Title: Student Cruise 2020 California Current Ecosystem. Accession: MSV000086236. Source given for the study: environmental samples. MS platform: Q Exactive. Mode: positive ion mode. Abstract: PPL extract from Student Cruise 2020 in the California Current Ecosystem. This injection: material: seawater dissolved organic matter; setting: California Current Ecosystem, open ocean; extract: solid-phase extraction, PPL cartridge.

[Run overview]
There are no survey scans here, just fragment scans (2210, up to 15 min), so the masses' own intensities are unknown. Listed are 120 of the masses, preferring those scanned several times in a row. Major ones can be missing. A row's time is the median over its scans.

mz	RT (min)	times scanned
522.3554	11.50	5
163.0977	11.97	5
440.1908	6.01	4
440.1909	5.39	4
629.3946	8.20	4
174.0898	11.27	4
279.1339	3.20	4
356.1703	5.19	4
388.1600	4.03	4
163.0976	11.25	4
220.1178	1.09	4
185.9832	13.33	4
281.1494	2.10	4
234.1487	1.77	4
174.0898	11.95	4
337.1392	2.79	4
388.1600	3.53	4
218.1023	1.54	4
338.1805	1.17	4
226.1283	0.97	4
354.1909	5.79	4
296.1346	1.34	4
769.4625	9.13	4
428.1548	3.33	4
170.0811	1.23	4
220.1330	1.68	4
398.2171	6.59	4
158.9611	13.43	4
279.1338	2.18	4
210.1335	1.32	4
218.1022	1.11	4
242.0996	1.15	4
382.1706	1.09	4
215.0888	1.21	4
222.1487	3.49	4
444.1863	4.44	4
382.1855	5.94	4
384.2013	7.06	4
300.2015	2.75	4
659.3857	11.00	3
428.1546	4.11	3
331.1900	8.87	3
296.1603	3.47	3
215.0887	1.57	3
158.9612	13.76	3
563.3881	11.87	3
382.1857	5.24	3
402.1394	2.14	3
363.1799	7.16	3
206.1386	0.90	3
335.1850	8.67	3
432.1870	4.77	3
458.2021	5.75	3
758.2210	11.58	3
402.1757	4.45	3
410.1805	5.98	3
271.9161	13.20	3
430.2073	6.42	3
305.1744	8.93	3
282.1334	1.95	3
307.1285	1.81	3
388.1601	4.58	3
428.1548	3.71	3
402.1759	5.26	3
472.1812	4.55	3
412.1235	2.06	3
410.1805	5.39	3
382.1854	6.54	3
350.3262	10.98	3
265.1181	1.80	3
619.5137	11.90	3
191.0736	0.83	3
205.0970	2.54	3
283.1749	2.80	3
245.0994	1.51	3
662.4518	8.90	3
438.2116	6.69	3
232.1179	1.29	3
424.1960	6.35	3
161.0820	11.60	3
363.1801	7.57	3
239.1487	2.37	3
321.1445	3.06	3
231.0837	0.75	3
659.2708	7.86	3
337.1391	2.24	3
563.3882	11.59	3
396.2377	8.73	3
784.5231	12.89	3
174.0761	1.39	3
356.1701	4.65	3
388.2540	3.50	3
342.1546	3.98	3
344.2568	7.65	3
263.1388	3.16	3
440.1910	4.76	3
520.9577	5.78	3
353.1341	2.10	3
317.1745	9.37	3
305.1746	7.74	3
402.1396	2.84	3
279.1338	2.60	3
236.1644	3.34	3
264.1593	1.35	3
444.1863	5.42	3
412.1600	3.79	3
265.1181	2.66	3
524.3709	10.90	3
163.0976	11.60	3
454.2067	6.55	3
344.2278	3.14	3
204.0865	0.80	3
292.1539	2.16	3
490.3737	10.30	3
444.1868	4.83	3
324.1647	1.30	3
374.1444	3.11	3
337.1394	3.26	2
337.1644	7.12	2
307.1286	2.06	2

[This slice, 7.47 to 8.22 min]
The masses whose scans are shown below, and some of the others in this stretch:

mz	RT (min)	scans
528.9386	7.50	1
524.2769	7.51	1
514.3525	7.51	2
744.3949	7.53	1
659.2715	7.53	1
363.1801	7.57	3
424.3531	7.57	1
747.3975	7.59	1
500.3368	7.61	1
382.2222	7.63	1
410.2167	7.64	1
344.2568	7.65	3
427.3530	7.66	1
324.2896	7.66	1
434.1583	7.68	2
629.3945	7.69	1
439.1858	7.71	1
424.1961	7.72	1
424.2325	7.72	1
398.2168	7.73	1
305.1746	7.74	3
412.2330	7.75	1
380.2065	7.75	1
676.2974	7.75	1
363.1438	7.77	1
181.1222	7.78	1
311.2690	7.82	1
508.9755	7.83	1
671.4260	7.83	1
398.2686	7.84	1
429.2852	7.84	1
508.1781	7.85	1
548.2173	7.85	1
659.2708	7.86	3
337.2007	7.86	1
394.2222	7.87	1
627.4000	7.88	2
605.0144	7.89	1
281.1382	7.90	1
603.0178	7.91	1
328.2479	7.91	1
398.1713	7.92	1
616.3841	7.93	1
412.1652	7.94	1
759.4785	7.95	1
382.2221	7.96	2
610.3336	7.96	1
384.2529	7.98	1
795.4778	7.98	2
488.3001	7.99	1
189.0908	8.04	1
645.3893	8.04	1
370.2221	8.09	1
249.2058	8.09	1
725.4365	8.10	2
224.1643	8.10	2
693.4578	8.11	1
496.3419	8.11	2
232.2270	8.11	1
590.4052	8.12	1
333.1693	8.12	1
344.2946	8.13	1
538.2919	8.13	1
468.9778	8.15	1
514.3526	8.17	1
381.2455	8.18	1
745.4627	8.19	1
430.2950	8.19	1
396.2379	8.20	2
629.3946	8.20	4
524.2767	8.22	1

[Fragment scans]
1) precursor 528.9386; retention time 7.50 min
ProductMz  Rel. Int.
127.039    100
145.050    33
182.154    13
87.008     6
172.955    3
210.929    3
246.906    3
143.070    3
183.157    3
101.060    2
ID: Fragments with one fitting formula: 127.039 C6H7O3+, 87.008 C3H3O3+.

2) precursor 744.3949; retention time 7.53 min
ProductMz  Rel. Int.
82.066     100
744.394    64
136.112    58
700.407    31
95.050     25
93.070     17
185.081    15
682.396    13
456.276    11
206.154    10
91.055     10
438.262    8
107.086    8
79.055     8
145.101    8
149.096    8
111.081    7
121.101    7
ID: Losses from the precursor: CO2 to 700.407. Tentative formulas, best first: C40H58NO12+, score 0.65. Top candidate: [M+H]+ of C40H57NO12. Assuming C40H58NO12+: fragment formulas: 700.407 C39H58NO10+, 682.396 C39H56NO9+, 456.276 C27H38NO5+, 206.154 C13H20NO+, 185.081 C9H13O4+, 149.096 C10H13O+, 145.101 C11H13+, 136.112 C9H14N+, 121.101 C9H13+, 111.081 C7H11O+, 107.086 C8H11+, 95.050 C6H7O+, 93.070 C7H9+, 91.055 C7H7+, 82.066 C5H8N+, 79.055 C6H7+.

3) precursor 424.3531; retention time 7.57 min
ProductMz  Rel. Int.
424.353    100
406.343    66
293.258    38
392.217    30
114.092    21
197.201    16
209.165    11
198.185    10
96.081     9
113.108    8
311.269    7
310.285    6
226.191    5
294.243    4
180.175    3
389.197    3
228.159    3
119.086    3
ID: Ion C24H46N3O3+, likely [M+H]+ of C24H45N3O3; structure open.
Peak formulas, by exact mass: 96.081 C6H10N+; 113.108 C6H13N2+; 114.092 C6H12NO+; 119.086 C9H11+; 180.175 C12H22N+; 197.201 C12H25N2+; 198.185 C12H24NO+; 209.165 C12H21N2O+; 226.191 C12H24N3O+; 228.159 C12H22NO3+; 294.243 C18H32NO2+; 406.343 C24H44N3O2+ (loss of H2O); 424.353 C24H46N3O3+ precursor

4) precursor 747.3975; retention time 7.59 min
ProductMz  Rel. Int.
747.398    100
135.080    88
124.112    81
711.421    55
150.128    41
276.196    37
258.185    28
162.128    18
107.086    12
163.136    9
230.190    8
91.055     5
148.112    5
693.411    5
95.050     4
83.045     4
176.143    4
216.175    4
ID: Fragments with one fitting formula: 162.128 C11H16N+, 150.128 C10H16N+, 148.112 C10H14N+, 135.080 C9H11O+, 124.112 C8H14N+, 107.086 C8H11+, 95.050 C6H7O+, 91.055 C7H7+.

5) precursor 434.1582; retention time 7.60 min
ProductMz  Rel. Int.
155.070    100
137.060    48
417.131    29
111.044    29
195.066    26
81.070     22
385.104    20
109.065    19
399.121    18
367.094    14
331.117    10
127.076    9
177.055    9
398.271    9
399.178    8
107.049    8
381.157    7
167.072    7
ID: Ion C19H29ClNO8+, likely [M+NH4]+ of C19H25ClO8; structure open.
Peak formulas, by exact mass: 81.070 C6H9+; 107.049 C7H7O+; 109.065 C7H9O+; 111.044 C6H7O2+; 127.076 C7H11O2+; 137.060 C8H9O2+; 155.070 C8H11O3+; 167.072 C9H11O3+; 177.055 C10H9O3+; 195.066 C10H11O4+; 331.117 C12H24ClO8+; 399.121 C19H24ClO7+ (loss of H2O + NH3); 417.131 C19H26ClO8+ (loss of NH3)

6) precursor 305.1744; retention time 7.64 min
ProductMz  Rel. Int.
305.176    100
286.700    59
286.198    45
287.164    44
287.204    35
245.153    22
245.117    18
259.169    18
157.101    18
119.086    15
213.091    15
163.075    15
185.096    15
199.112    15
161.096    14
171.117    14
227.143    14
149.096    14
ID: Composition C18H25O4+; not identified further.
Peak formulas, by exact mass: 119.086 C9H11+; 149.096 C10H13O+; 157.101 C12H13+; 161.096 C11H13O+; 163.075 C10H11O2+; 171.117 C13H15+; 185.096 C13H13O+; 199.112 C14H15O+; 227.143 C16H19O+ (loss of C2H6O3); 259.169 C17H23O2+ (loss of CH2O2); 287.164 C18H23O3+ (loss of H2O); 305.176 C18H25O4+ precursor

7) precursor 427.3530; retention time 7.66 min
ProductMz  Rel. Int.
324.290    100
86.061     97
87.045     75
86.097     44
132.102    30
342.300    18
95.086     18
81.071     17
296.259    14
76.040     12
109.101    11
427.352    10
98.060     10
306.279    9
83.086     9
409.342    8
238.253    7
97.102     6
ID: Ion C24H47N2O4+, likely [M+H]+ of C24H46N2O4; structure open.
Peak formulas, by exact mass: 76.040 C2H6NO2+; 81.071 C6H9+; 83.086 C6H11+; 86.061 C4H8NO+; 86.097 C5H12N+; 87.045 C4H7O2+; 95.086 C7H11+; 97.102 C7H13+; 98.060 C5H8NO+; 109.101 C8H13+; 132.102 C6H14NO2+; 238.253 C16H32N+; 296.259 C18H34NO2+; 427.352 C24H47N2O4+ precursor

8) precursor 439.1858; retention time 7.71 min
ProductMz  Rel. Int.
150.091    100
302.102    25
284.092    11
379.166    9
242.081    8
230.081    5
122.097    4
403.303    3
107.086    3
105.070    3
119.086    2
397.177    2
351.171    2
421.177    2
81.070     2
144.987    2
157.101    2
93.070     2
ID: Best ion formula, uncertain: C24H27N2O6+.
Peak formulas, by exact mass: 150.091 C9H12NO+; 230.081 C13H12NO3+; 242.081 C14H12NO3+; 284.092 C16H14NO4+; 302.102 C16H16NO5+; 379.166 C22H23N2O4+ (loss of C2H4O2)

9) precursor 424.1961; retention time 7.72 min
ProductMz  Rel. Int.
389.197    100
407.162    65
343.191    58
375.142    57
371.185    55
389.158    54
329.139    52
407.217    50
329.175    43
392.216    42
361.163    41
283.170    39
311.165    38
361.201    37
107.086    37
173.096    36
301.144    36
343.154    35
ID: Ion C21H30NO8+, likely [M+NH4]+ of C21H26O8; structure open.
Peak formulas, by exact mass: 107.086 C8H11+; 173.096 C12H13O+; 283.170 C19H23O2+; 301.144 C18H21O4+; 311.165 C20H23O3+; 329.139 C19H21O5+; 329.175 C20H25O4+ (loss of CH5NO4)

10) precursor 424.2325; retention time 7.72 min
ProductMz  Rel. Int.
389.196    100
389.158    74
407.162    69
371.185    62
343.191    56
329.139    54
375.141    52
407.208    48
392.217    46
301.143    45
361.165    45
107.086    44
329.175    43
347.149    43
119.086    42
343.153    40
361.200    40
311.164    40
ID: Ion C22H34NO7+, likely [M+NH4]+ of C22H30O7; structure open.
Peak formulas, by exact mass: 107.086 C8H11+; 119.086 C9H11+; 329.139 C19H21O5+; 329.175 C20H25O4+; 343.191 C21H27O4+; 347.149 C19H23O6+; 361.165 C20H25O6+; 371.185 C22H27O5+ (loss of 2 H2O + NH3); 389.196 C22H29O6+ (loss of H2O + NH3); 407.208 C22H31O7+ (loss of NH3)

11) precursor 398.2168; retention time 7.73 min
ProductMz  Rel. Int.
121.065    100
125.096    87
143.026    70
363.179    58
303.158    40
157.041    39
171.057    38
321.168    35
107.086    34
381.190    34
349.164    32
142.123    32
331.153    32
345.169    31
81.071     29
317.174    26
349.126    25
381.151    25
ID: Composition C20H32NO7+; not identified further. A better scan would help confirm this.

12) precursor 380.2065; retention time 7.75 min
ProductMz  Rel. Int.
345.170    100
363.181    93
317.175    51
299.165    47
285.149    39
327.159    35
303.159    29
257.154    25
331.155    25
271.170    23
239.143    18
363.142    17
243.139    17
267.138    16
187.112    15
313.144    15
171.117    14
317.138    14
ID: Ion C20H30NO6+, likely [M+NH4]+ of C20H26O6; structure open.
Peak formulas, by exact mass: 171.117 C13H15+; 187.112 C13H15O+; 239.143 C17H19O+; 243.139 C16H19O2+; 257.154 C17H21O2+; 267.138 C18H19O2+; 271.170 C18H23O2+; 285.149 C18H21O3+; 299.165 C19H23O3+; 303.159 C18H23O4+ (loss of C2H7NO2); 313.144 C19H21O4+; 317.175 C19H25O4+ (loss of CH5NO2); 327.159 C20H23O4+ (loss of 2 H2O + NH3); 331.155 C19H23O5+; 363.181 C20H27O6+ (loss of NH3)

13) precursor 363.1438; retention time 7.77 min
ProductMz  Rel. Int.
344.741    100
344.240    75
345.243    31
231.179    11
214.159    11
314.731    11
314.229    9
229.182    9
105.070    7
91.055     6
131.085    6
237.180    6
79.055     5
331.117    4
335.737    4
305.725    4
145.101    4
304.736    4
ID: Best ion formula, uncertain: C19H23O7+. May be an in-source fragment. Some main peaks are unassigned, so the spectrum may be mixed.

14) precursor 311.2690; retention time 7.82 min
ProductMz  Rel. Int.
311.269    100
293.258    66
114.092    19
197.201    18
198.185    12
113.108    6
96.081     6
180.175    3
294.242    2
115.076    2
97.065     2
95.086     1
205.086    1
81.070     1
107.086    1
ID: Composition C18H35N2O2+; not identified further.

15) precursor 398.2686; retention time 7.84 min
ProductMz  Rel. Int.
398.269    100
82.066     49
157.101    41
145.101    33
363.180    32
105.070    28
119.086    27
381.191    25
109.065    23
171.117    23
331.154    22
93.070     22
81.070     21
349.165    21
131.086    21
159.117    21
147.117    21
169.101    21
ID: Best ion formula, uncertain: C25H36NO3+.
Peak formulas, by exact mass: 81.070 C6H9+; 82.066 C5H8N+; 93.070 C7H9+; 105.070 C8H9+; 109.065 C7H9O+; 119.086 C9H11+; 131.086 C10H11+; 145.101 C11H13+; 147.117 C11H15+; 157.101 C12H13+; 159.117 C12H15+; 169.101 C13H13+; 171.117 C13H15+; 398.269 C25H36NO3+ precursor

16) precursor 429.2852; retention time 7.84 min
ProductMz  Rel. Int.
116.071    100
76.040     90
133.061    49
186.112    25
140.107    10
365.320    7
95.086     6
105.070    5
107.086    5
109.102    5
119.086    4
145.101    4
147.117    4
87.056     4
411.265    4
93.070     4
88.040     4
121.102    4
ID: Fragments with one fitting formula: 140.107 C8H14NO+, 116.071 C5H10NO2+, 105.070 C8H9+, 95.086 C7H11+, 76.040 C2H6NO2+. Tentative formulas, best first: C24H37N4O3+, score 0.11.

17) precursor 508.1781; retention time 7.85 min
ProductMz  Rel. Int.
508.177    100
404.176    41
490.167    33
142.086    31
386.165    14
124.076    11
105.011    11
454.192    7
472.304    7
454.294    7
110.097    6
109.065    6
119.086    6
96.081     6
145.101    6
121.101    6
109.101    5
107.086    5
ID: Fragments with one fitting formula: 145.101 C11H13+, 142.086 C7H12NO2+, 124.076 C7H10NO+, 121.101 C9H13+, 119.086 C9H11+, 110.097 C7H12N+, 109.101 C8H13+, 109.065 C7H9O+, 107.086 C8H11+, 96.081 C6H10N+.

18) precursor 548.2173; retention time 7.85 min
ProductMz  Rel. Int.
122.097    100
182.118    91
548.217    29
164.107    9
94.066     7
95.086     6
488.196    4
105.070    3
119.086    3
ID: Fragments with one fitting formula: 164.107 C10H14NO+, 122.097 C8H12N+, 95.086 C7H11+, 94.066 C6H8N+. Tentative formulas, best first: C20H38NO16+, score 0.42; C24H40NO9P2+, score 0.29; C33H30N3O5+, score 0.12.

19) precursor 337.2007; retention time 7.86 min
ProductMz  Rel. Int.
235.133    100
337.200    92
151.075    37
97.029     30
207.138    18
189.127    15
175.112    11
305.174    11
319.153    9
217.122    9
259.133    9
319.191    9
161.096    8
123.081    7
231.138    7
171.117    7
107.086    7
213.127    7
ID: Ion C19H29O5+, likely [M+H]+ of C19H28O5; structure open.
Peak formulas, by exact mass: 97.029 C5H5O2+; 107.086 C8H11+; 123.081 C8H11O+; 151.075 C9H11O2+; 161.096 C11H13O+; 171.117 C13H15+; 175.112 C12H15O+; 189.127 C13H17O+; 207.138 C13H19O2+; 217.122 C14H17O2+; 231.138 C15H19O2+; 235.133 C14H19O3+; 259.133 C16H19O3+; 319.191 C19H27O4+ (loss of H2O); 337.200 C19H29O5+ precursor

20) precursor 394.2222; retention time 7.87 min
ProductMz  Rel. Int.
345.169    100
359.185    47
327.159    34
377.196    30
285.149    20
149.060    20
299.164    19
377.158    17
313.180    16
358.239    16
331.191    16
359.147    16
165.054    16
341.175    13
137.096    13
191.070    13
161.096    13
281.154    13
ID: Ion C21H32NO6+, likely [M+NH4]+ of C21H28O6; structure open.
Peak formulas, by exact mass: 137.096 C9H13O+; 149.060 C9H9O2+; 161.096 C11H13O+; 165.054 C9H9O3+; 191.070 C11H11O3+; 281.154 C19H21O2+; 285.149 C18H21O3+; 299.164 C19H23O3+; 313.180 C20H25O3+; 331.191 C20H27O4+ (loss of CH5NO2); 341.175 C21H25O4+ (loss of 2 H2O + NH3); 359.185 C21H27O5+ (loss of H2O + NH3); 377.196 C21H29O6+ (loss of NH3)

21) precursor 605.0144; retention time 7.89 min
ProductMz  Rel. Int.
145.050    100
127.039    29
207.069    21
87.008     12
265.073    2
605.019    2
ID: Fragments with one fitting formula: 127.039 C6H7O3+, 87.008 C3H3O3+.

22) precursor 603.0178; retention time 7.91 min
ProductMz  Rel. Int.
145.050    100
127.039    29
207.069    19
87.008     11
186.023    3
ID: Fragments with one fitting formula: 127.039 C6H7O3+, 87.008 C3H3O3+.

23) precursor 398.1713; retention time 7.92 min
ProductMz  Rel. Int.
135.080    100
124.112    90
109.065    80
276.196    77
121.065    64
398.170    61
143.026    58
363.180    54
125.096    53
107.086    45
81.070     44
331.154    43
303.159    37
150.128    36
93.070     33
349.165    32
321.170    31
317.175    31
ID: Fragments with one fitting formula: 135.080 C9H11O+, 125.096 C8H13O+, 124.112 C8H14N+, 121.065 C8H9O+, 109.065 C7H9O+, 107.086 C8H11+, 93.070 C7H9+, 81.070 C6H9+.

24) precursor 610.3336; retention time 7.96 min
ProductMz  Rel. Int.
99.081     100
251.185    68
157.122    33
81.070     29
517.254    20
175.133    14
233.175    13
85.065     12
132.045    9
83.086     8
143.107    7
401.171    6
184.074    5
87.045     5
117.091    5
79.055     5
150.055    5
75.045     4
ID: Ion C30H48N3O10+, likely [M+NH4]+ of C30H44N2O10; structure open.
Peak formulas, by exact mass: 75.045 C3H7O2+; 79.055 C6H7+; 81.070 C6H9+; 83.086 C6H11+; 85.065 C5H9O+; 87.045 C4H7O2+; 99.081 C6H11O+; 117.091 C6H13O2+; 132.045 C8H6NO+; 143.107 C8H15O2+; 150.055 C8H8NO2+; 157.122 C9H17O2+; 175.133 C9H19O3+; 233.175 C12H25O4+; 251.185 C12H27O5+

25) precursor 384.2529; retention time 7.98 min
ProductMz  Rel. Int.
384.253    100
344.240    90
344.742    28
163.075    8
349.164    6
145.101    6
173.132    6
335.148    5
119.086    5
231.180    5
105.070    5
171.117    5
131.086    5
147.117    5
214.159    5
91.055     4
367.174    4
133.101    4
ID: Fragments with one fitting formula: 171.117 C13H15+, 147.117 C11H15+, 131.086 C10H11+, 119.086 C9H11+, 105.070 C8H9+.

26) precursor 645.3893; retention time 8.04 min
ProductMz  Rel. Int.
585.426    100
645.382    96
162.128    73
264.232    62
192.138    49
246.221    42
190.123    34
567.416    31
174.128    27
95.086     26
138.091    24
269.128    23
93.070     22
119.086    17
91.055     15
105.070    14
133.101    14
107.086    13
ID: Fragments with one fitting formula: 174.128 C12H16N+, 133.101 C10H13+, 119.086 C9H11+, 107.086 C8H11+, 105.070 C8H9+, 95.086 C7H11+, 93.070 C7H9+, 91.055 C7H7+.

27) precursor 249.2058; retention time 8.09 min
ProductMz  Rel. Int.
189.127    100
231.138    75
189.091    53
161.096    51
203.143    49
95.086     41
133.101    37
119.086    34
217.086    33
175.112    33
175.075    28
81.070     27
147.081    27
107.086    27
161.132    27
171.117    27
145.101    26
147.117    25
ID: Composition C13H29O4+; not identified further. A better scan would help confirm this. Some main peaks are unassigned, so the spectrum may be mixed.

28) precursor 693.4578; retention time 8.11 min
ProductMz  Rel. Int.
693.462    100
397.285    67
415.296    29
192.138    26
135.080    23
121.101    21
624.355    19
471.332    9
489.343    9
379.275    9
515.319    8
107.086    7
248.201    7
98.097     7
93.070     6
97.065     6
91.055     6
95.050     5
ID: Fragments with one fitting formula: 135.080 C9H11O+, 121.101 C9H13+, 107.086 C8H11+, 98.097 C6H12N+, 97.065 C6H9O+, 95.050 C6H7O+, 93.070 C7H9+, 91.055 C7H7+.

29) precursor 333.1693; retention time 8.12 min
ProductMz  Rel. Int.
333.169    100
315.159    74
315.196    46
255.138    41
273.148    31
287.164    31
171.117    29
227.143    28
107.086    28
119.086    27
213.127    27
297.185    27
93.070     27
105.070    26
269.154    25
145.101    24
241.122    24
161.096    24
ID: Composition C19H25O5+; not identified further.
Peak formulas, by exact mass: 93.070 C7H9+; 105.070 C8H9+; 107.086 C8H11+; 119.086 C9H11+; 145.101 C11H13+; 161.096 C11H13O+; 171.117 C13H15+; 213.127 C15H17O+; 255.138 C17H19O2+ (loss of C2H6O3); 269.154 C18H21O2+ (loss of CH2O2 + H2O); 273.148 C17H21O3+ (loss of C2H4O2); 287.164 C18H23O3+ (loss of CH2O2); 333.169 C19H25O5+ precursor

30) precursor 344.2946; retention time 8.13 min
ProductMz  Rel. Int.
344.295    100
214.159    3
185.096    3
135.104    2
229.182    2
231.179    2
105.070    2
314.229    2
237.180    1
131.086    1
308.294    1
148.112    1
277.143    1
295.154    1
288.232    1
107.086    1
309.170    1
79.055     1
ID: Best ion formula, uncertain: C23H38NO+.
Peak formulas, by exact mass: 79.055 C6H7+; 105.070 C8H9+; 107.086 C8H11+; 131.086 C10H11+; 135.104 C9H13N+•; 148.112 C10H14N+; 185.096 C13H13O+; 214.159 C15H20N+; 344.295 C23H38NO+ precursor

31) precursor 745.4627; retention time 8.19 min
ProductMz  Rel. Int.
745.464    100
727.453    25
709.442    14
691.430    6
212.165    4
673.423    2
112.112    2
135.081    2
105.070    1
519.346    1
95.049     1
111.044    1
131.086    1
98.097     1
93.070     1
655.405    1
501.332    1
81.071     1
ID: Ion C41H65N2O10+, likely [M+H]+ of C41H64N2O10; structure open.

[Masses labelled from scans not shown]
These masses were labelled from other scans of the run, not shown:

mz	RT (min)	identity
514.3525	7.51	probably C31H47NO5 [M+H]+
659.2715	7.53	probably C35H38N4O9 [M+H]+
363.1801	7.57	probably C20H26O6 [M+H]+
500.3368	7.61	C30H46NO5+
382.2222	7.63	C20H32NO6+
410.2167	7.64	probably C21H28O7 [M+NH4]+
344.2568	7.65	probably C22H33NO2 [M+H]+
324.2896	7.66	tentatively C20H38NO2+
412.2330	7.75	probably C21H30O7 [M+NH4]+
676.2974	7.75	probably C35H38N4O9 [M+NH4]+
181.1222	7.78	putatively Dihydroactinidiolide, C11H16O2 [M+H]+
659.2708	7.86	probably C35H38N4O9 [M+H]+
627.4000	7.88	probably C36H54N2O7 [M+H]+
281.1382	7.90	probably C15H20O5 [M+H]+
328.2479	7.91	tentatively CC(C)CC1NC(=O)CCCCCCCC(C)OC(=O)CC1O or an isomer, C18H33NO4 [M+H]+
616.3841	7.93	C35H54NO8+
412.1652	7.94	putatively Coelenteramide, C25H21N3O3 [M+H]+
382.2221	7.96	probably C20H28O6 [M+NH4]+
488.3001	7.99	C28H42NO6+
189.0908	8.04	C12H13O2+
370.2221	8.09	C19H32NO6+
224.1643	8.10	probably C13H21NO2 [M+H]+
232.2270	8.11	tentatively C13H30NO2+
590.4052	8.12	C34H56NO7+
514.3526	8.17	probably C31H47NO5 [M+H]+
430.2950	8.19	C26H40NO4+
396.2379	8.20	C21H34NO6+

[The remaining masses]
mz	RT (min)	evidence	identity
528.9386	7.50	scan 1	not assigned
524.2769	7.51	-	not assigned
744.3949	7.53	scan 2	not assigned
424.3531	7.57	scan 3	probably C24H45N3O3 [M+H]+
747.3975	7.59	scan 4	not assigned
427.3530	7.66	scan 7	probably C24H46N2O4 [M+H]+
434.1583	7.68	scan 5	probably C19H25ClO8 [M+NH4]+
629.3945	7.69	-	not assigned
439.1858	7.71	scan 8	tentatively C24H27N2O6+
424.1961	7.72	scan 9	probably C21H26O8 [M+NH4]+
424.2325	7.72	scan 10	probably C22H30O7 [M+NH4]+
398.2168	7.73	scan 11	probably C20H32NO7+
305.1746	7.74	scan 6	C18H25O4+
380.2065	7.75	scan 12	probably C20H26O6 [M+NH4]+
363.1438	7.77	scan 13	tentatively C19H23O7+ (the spectrum may be mixed)
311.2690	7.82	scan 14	probably C18H35N2O2+
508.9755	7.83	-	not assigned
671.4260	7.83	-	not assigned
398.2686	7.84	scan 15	tentatively C25H36NO3+
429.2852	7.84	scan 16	not assigned
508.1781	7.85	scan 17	not assigned
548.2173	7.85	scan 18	not assigned
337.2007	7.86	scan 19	probably C19H28O5 [M+H]+
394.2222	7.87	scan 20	probably C21H28O6 [M+NH4]+
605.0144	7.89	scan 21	not assigned
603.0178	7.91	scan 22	not assigned
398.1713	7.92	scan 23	not assigned
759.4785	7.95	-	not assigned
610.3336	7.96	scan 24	probably C30H44N2O10 [M+NH4]+
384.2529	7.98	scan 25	not assigned
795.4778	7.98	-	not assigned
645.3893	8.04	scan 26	not assigned
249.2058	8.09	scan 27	probably C13H29O4+ (the spectrum may be mixed)
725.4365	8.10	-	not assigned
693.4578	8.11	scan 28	not assigned
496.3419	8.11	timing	probably [M+H-H2O]+ of the molecule that gives 514.3526 (C31H47NO5)
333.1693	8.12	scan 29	C19H25O5+
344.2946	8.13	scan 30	tentatively C23H38NO+
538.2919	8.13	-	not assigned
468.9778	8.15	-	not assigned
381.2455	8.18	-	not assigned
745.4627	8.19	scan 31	probably C41H64N2O10 [M+H]+
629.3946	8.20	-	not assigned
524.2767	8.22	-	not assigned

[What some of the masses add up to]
- At 8.17 min, 2 masses probably come from one molecule, C31H47NO5: 514.3526 [M+H]+ and 496.3419 [M+H-H2O]+.